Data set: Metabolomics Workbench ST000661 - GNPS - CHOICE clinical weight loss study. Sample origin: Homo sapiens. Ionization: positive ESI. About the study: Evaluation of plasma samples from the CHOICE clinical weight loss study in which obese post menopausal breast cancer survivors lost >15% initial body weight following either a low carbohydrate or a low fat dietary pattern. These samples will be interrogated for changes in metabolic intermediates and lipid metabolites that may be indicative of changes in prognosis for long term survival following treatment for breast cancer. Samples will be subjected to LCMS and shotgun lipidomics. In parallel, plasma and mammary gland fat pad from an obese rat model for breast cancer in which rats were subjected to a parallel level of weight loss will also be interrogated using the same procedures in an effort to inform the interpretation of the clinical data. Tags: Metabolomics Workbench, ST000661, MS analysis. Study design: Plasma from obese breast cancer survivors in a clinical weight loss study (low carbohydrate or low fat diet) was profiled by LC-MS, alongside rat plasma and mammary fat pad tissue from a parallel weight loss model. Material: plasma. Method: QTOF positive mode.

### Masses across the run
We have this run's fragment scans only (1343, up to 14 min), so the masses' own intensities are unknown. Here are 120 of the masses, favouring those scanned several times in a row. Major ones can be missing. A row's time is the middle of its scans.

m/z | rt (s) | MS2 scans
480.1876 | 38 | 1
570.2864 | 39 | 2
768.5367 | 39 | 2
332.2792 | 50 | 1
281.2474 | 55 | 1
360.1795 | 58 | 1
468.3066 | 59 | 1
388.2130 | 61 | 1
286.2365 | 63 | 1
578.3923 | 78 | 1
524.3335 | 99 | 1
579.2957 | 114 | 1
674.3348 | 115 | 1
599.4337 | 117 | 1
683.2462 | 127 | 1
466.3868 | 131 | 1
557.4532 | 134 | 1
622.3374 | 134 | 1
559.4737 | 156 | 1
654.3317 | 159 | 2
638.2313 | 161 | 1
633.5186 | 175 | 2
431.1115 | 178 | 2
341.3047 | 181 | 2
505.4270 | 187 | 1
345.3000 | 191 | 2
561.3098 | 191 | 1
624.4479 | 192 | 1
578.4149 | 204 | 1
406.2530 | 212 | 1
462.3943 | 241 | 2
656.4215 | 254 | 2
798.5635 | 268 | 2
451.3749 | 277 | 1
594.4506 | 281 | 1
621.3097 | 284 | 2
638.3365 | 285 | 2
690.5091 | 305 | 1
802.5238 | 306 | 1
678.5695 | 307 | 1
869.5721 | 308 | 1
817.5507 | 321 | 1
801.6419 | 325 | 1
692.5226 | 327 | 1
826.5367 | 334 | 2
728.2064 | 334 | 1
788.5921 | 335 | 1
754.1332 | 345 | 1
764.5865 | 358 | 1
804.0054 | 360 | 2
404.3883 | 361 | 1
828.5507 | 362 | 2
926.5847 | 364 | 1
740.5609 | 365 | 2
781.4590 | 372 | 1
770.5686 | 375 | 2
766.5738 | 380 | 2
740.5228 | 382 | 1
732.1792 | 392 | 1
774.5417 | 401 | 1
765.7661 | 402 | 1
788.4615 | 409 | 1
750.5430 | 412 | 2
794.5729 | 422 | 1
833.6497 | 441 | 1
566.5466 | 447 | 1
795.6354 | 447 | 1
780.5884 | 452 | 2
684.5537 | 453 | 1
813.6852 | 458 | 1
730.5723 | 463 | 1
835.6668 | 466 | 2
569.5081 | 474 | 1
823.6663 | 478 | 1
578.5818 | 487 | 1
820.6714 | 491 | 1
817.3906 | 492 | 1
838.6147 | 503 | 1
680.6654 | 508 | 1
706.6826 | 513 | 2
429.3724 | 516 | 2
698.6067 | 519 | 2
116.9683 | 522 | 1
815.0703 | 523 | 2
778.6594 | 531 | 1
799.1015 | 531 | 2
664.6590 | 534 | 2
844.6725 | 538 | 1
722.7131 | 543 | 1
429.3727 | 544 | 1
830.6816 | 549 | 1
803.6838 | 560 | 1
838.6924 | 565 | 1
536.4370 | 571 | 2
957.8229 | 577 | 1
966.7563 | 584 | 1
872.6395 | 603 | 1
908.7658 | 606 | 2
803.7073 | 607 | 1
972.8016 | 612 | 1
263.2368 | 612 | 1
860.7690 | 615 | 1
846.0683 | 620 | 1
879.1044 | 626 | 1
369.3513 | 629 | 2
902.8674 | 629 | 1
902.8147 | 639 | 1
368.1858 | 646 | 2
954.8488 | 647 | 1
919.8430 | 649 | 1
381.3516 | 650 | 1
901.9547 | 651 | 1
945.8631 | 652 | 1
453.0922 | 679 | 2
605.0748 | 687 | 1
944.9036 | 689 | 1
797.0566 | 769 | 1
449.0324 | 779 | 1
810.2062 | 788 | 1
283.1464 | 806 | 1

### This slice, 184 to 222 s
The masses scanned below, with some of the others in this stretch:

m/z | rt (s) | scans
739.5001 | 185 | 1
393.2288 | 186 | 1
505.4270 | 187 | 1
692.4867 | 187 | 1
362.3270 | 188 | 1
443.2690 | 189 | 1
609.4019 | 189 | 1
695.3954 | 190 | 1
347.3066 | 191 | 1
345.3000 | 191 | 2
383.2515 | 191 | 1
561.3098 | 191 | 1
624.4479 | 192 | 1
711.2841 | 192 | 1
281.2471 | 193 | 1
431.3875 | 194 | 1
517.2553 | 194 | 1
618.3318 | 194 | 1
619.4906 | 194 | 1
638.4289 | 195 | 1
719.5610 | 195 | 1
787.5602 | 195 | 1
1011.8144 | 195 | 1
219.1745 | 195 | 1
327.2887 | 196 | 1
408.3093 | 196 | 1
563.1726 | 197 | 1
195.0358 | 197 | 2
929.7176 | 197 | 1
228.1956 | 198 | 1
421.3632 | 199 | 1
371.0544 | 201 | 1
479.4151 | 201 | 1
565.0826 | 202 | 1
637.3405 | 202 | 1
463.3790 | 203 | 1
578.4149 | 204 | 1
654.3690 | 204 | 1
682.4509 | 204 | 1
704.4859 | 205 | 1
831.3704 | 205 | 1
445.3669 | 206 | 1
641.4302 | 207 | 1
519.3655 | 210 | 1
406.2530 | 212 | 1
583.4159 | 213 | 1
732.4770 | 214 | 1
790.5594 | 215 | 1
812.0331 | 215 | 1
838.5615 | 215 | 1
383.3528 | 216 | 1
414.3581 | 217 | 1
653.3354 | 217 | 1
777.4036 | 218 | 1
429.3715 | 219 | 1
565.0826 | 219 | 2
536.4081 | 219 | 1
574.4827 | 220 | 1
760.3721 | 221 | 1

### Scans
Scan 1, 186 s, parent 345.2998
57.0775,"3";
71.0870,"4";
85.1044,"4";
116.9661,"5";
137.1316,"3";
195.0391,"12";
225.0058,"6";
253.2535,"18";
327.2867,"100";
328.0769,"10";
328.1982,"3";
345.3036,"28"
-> Ion formula C20H41O4+; adduct and structure open. This scan alone may not settle the call.

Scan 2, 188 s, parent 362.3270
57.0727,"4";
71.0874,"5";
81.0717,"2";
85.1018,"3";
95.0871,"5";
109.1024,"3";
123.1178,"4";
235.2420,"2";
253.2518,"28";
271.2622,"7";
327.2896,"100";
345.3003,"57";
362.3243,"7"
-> Likely the lipid MG 17:0 (C20H40O4, [M+NH4]+).
Peak formulas, by exact mass: 362.3243 C20H44NO4+ precursor; 345.3003 C20H41O4+ loss of NH3; 327.2896 C20H39O3+ loss of H2O + NH3; 271.2622 C17H35O2+ loss of C3H9NO2; 253.2518 C17H33O+

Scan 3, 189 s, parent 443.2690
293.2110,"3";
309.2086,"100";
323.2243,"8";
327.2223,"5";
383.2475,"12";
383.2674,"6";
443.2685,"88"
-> Precursor loses C2H4O2 to 383.2475. Candidate ion formulas, none certain: C21H39N4O4S+ 0.12.

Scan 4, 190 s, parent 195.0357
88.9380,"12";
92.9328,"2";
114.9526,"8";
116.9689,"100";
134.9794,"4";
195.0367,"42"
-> Likely inorganic or metal-containing ion.

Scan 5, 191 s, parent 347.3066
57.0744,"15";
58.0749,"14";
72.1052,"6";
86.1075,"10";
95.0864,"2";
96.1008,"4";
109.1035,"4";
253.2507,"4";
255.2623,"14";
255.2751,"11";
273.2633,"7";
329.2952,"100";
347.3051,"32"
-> Candidate ion formulas, none certain: C22H39N2O+ 0.48; C20H44O2P+ 0.08.

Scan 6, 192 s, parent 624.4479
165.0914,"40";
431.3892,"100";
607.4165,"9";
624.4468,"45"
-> C35H62NO8+; most likely C35H58O8 as [M+NH4]+. No structure assigned.
Structure candidates for C35H58O8 [M+NH4]+, most likely first: Cc1c(C)c2c(c(C)c1OC1OC(C(=O)O)C(O)C(O)C1O)CCC(C)(CCCC(C)CCCC(C)CCCC(C)C)O2 (in silico): 0.23; other: 0.77
Peak formulas, by exact mass: 624.4468 C35H62NO8+ precursor; 431.3892 C29H51O2+; 165.0914 C10H13O2+

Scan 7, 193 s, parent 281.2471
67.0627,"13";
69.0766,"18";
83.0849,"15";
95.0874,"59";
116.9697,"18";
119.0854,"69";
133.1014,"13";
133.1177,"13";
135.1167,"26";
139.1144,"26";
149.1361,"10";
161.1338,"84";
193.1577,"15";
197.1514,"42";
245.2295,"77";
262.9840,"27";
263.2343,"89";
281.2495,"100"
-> C18H33O2+; most likely C18H32O2 as [M+H]+. No structure assigned.

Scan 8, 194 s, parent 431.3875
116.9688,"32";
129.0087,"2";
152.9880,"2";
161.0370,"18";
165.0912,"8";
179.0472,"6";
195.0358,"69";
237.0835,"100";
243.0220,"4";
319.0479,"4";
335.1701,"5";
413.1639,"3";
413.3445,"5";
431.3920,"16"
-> Ion formula probably C29H51O2+. Much of the strong signal is not assigned to this ion.

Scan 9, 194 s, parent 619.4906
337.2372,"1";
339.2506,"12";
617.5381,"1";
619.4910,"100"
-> Ion formula probably C36H68NaO6+.
Peak formulas, by exact mass: 619.4910 C36H68NaO6+ precursor; 339.2506 C18H36NaO4+

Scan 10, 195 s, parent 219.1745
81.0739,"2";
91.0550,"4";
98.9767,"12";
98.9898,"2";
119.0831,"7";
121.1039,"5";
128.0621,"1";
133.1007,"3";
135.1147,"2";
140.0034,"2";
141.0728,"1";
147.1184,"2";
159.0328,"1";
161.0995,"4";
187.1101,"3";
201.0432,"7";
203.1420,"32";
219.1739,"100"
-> Ion formula C15H23O+; adduct and structure open. This scan alone may not settle the call.

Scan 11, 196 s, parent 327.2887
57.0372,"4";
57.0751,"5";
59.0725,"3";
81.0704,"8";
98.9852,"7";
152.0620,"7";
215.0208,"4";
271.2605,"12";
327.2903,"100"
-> Ion formula C20H39O3+; adduct and structure open. Another ion of the same compound would help confirm this.

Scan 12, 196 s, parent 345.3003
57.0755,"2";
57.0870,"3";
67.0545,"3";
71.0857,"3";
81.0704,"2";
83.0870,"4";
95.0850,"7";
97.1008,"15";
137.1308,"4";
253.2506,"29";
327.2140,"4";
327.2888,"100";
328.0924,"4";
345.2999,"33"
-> Appears at about the same time as scan 2, and together they fit one molecule, C20H40O4, as [M+NH4]+ there and [M+H]+ here. A weak lead: MG 17:0, C20H40O4, [M+H]+.
Peak formulas, by exact mass: 345.2999 C20H41O4+ precursor; 327.2888 C20H39O3+ loss of H2O; 97.1008 C7H13+; 95.0850 C7H11+

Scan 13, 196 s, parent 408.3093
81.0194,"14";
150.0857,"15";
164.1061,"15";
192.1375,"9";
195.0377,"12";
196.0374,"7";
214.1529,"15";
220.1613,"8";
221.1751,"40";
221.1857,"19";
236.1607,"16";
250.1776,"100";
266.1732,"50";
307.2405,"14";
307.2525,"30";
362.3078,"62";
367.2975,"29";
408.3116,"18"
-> Ion formula probably C24H42NO4+. This scan alone may not settle the call.

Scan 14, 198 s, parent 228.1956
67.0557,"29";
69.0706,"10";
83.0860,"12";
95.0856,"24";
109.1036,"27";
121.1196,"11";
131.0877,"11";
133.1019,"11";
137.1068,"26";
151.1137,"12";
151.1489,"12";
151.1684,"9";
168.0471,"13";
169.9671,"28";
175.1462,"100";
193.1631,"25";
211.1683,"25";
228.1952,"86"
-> Ion formula C13H26NO2+; adduct and structure open. This scan alone may not settle the call.

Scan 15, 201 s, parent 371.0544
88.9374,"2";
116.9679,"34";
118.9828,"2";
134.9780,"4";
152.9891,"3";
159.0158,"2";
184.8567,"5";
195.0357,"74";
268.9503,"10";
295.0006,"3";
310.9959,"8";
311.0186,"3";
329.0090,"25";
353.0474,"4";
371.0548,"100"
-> Likely metal adduct ion.

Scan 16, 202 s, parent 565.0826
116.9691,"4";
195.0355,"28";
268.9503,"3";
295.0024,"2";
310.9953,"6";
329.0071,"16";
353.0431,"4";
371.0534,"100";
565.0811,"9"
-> Candidate ion formulas, none certain: C16H27N2O16P2+ 0.37.

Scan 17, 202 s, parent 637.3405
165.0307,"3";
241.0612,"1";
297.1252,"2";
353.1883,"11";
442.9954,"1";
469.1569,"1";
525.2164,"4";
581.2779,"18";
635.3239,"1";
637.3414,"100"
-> Precursor loses C4H8 to 581.2779. Candidate ion formulas, none certain: C34H55O7P2+ 0.50.

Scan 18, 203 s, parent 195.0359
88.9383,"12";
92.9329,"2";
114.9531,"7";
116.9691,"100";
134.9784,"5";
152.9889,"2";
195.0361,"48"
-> Likely inorganic or metal-containing ion.

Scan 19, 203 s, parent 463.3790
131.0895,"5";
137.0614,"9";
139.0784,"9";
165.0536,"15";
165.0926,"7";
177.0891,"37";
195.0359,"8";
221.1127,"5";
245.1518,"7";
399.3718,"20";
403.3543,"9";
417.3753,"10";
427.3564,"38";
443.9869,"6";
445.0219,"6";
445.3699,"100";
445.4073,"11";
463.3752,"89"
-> Precursor loses H2O to 445.3699, CH2O2 to 417.3753.

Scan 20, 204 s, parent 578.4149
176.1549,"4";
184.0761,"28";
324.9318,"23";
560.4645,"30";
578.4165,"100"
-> Ion formula C30H61NO7P+; adduct and structure open. This scan alone may not settle the call.

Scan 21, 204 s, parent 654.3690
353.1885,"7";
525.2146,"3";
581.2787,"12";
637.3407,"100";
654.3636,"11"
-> Candidate ion formulas, none certain: C34H56NO9S+ 0.18.

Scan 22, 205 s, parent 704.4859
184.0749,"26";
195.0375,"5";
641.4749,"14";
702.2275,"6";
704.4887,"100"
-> A weak lead: PS 31:0, C37H72NO10P, [M+H-H2O]+. This scan alone may not settle the call.
Peak formulas, by exact mass: 704.4887 C37H71NO9P+ precursor; 184.0749 C12H10NO+

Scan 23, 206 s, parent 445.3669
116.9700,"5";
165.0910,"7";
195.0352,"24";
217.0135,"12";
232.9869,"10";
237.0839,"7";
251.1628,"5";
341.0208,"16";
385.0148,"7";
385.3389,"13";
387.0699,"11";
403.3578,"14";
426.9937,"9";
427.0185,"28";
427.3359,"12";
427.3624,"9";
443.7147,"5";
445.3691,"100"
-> Ion formula probably C29H49O3+. This scan alone may not settle the call.

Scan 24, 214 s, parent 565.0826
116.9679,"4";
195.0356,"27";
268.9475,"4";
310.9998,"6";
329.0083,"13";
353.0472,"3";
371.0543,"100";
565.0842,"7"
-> Candidate ion formulas, none certain: C16H27N2O16P2+ 0.35.

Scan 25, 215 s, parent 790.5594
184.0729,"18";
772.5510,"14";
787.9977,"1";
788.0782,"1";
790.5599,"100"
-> C42H81NO10P+; most likely C42H80NO10P as [M+H]+. No structure assigned. Likely class: Glycerophospholipids.
Peak formulas, by exact mass: 790.5599 C42H81NO10P+ precursor; 772.5510 C42H79NO9P+ loss of H2O; 184.0729 C5H15NO4P+

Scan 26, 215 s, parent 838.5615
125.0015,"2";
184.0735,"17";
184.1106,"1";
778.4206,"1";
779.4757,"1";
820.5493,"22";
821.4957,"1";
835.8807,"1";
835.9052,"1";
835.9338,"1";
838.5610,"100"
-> C46H81NO10P+; most likely C46H80NO10P as [M+H]+. No structure assigned. Likely class: Glycerophospholipids.
Peak formulas, by exact mass: 838.5610 C46H81NO10P+ precursor; 820.5493 C46H79NO9P+ loss of H2O; 184.0735 C5H15NO4P+

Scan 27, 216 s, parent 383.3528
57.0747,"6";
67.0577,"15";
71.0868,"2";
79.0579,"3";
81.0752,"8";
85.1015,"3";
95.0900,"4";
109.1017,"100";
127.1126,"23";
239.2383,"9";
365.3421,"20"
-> Ion formula C24H47O3+; adduct and structure open.
Peak formulas, by exact mass: 365.3421 C24H45O2+ loss of H2O; 239.2383 C16H31O+; 127.1126 C8H15O+; 109.1017 C8H13+

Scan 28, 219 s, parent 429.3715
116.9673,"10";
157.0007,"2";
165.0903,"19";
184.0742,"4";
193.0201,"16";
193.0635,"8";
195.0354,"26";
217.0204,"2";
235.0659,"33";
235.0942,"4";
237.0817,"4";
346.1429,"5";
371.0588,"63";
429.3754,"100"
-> Ion formula C29H49O2+; adduct and structure open. This scan alone may not settle the call.

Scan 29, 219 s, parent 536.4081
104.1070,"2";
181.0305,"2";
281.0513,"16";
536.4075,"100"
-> Ion formula probably C28H59NO6P+. This scan alone may not settle the call.

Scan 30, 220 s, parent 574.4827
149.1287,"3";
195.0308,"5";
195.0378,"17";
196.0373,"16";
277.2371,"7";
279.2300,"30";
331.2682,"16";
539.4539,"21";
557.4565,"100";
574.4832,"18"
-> Ion formula C36H64NO4+; adduct and structure open. This scan alone may not settle the call.

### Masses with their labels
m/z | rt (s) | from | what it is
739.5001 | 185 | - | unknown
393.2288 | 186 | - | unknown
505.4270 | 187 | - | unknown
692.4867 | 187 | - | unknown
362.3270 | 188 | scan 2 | likely MG 17:0, C20H40O4 [M+NH4]+
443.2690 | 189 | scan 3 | unknown
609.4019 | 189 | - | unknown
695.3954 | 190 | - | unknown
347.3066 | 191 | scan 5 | unknown
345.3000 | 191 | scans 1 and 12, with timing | probably [M+H]+ of the molecule that gives 362.3270 (likely MG 17:0)
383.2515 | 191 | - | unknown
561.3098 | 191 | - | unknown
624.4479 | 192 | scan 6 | probably C35H58O8 [M+NH4]+
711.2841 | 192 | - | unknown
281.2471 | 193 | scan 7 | probably C18H32O2 [M+H]+
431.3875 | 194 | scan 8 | tentatively C29H51O2+ (the spectrum may be mixed)
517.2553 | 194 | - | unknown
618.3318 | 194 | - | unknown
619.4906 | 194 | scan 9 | tentatively C36H68NaO6+
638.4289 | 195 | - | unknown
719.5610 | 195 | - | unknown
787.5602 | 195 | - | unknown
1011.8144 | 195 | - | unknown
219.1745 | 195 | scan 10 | probably C15H23O+
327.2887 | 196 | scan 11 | probably C20H39O3+
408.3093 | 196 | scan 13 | tentatively C24H42NO4+
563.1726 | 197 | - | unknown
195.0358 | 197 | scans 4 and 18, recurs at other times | probably an inorganic or metal-containing ion (perhaps background, or a peak's tail)
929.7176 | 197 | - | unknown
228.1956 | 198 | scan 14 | probably C13H26NO2+
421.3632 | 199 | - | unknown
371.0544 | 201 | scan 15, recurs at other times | probably a metal adduct ion (perhaps background, or a peak's tail)
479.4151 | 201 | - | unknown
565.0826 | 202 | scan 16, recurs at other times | unknown (perhaps background, or a peak's tail)
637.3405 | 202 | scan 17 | unknown
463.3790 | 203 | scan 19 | unknown
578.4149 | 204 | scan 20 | probably C30H61NO7P+
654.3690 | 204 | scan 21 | unknown
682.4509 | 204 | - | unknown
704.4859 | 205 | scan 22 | tentatively PS 31:0, C37H72NO10P [M+H-H2O]+
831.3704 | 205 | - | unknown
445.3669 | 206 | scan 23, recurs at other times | tentatively C29H49O3+ (perhaps background, or a peak's tail)
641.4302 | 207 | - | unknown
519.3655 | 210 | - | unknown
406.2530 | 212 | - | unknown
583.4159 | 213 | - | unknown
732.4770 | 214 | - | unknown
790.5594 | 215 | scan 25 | probably C42H80NO10P [M+H]+
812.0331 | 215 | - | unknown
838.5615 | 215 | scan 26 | probably C46H80NO10P [M+H]+
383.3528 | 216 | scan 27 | C24H47O3+
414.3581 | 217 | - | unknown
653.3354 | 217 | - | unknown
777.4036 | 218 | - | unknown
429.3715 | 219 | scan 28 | probably C29H49O2+
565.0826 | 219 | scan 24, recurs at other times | unknown (perhaps background, or a peak's tail)
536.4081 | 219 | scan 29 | tentatively C28H59NO6P+
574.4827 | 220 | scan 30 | probably C36H64NO4+
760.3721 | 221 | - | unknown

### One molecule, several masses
- At 188 s, 2 masses probably come from one molecule, likely MG 17:0 (C20H40O4): 362.3270 [M+NH4]+ and 345.3000 [M+H]+.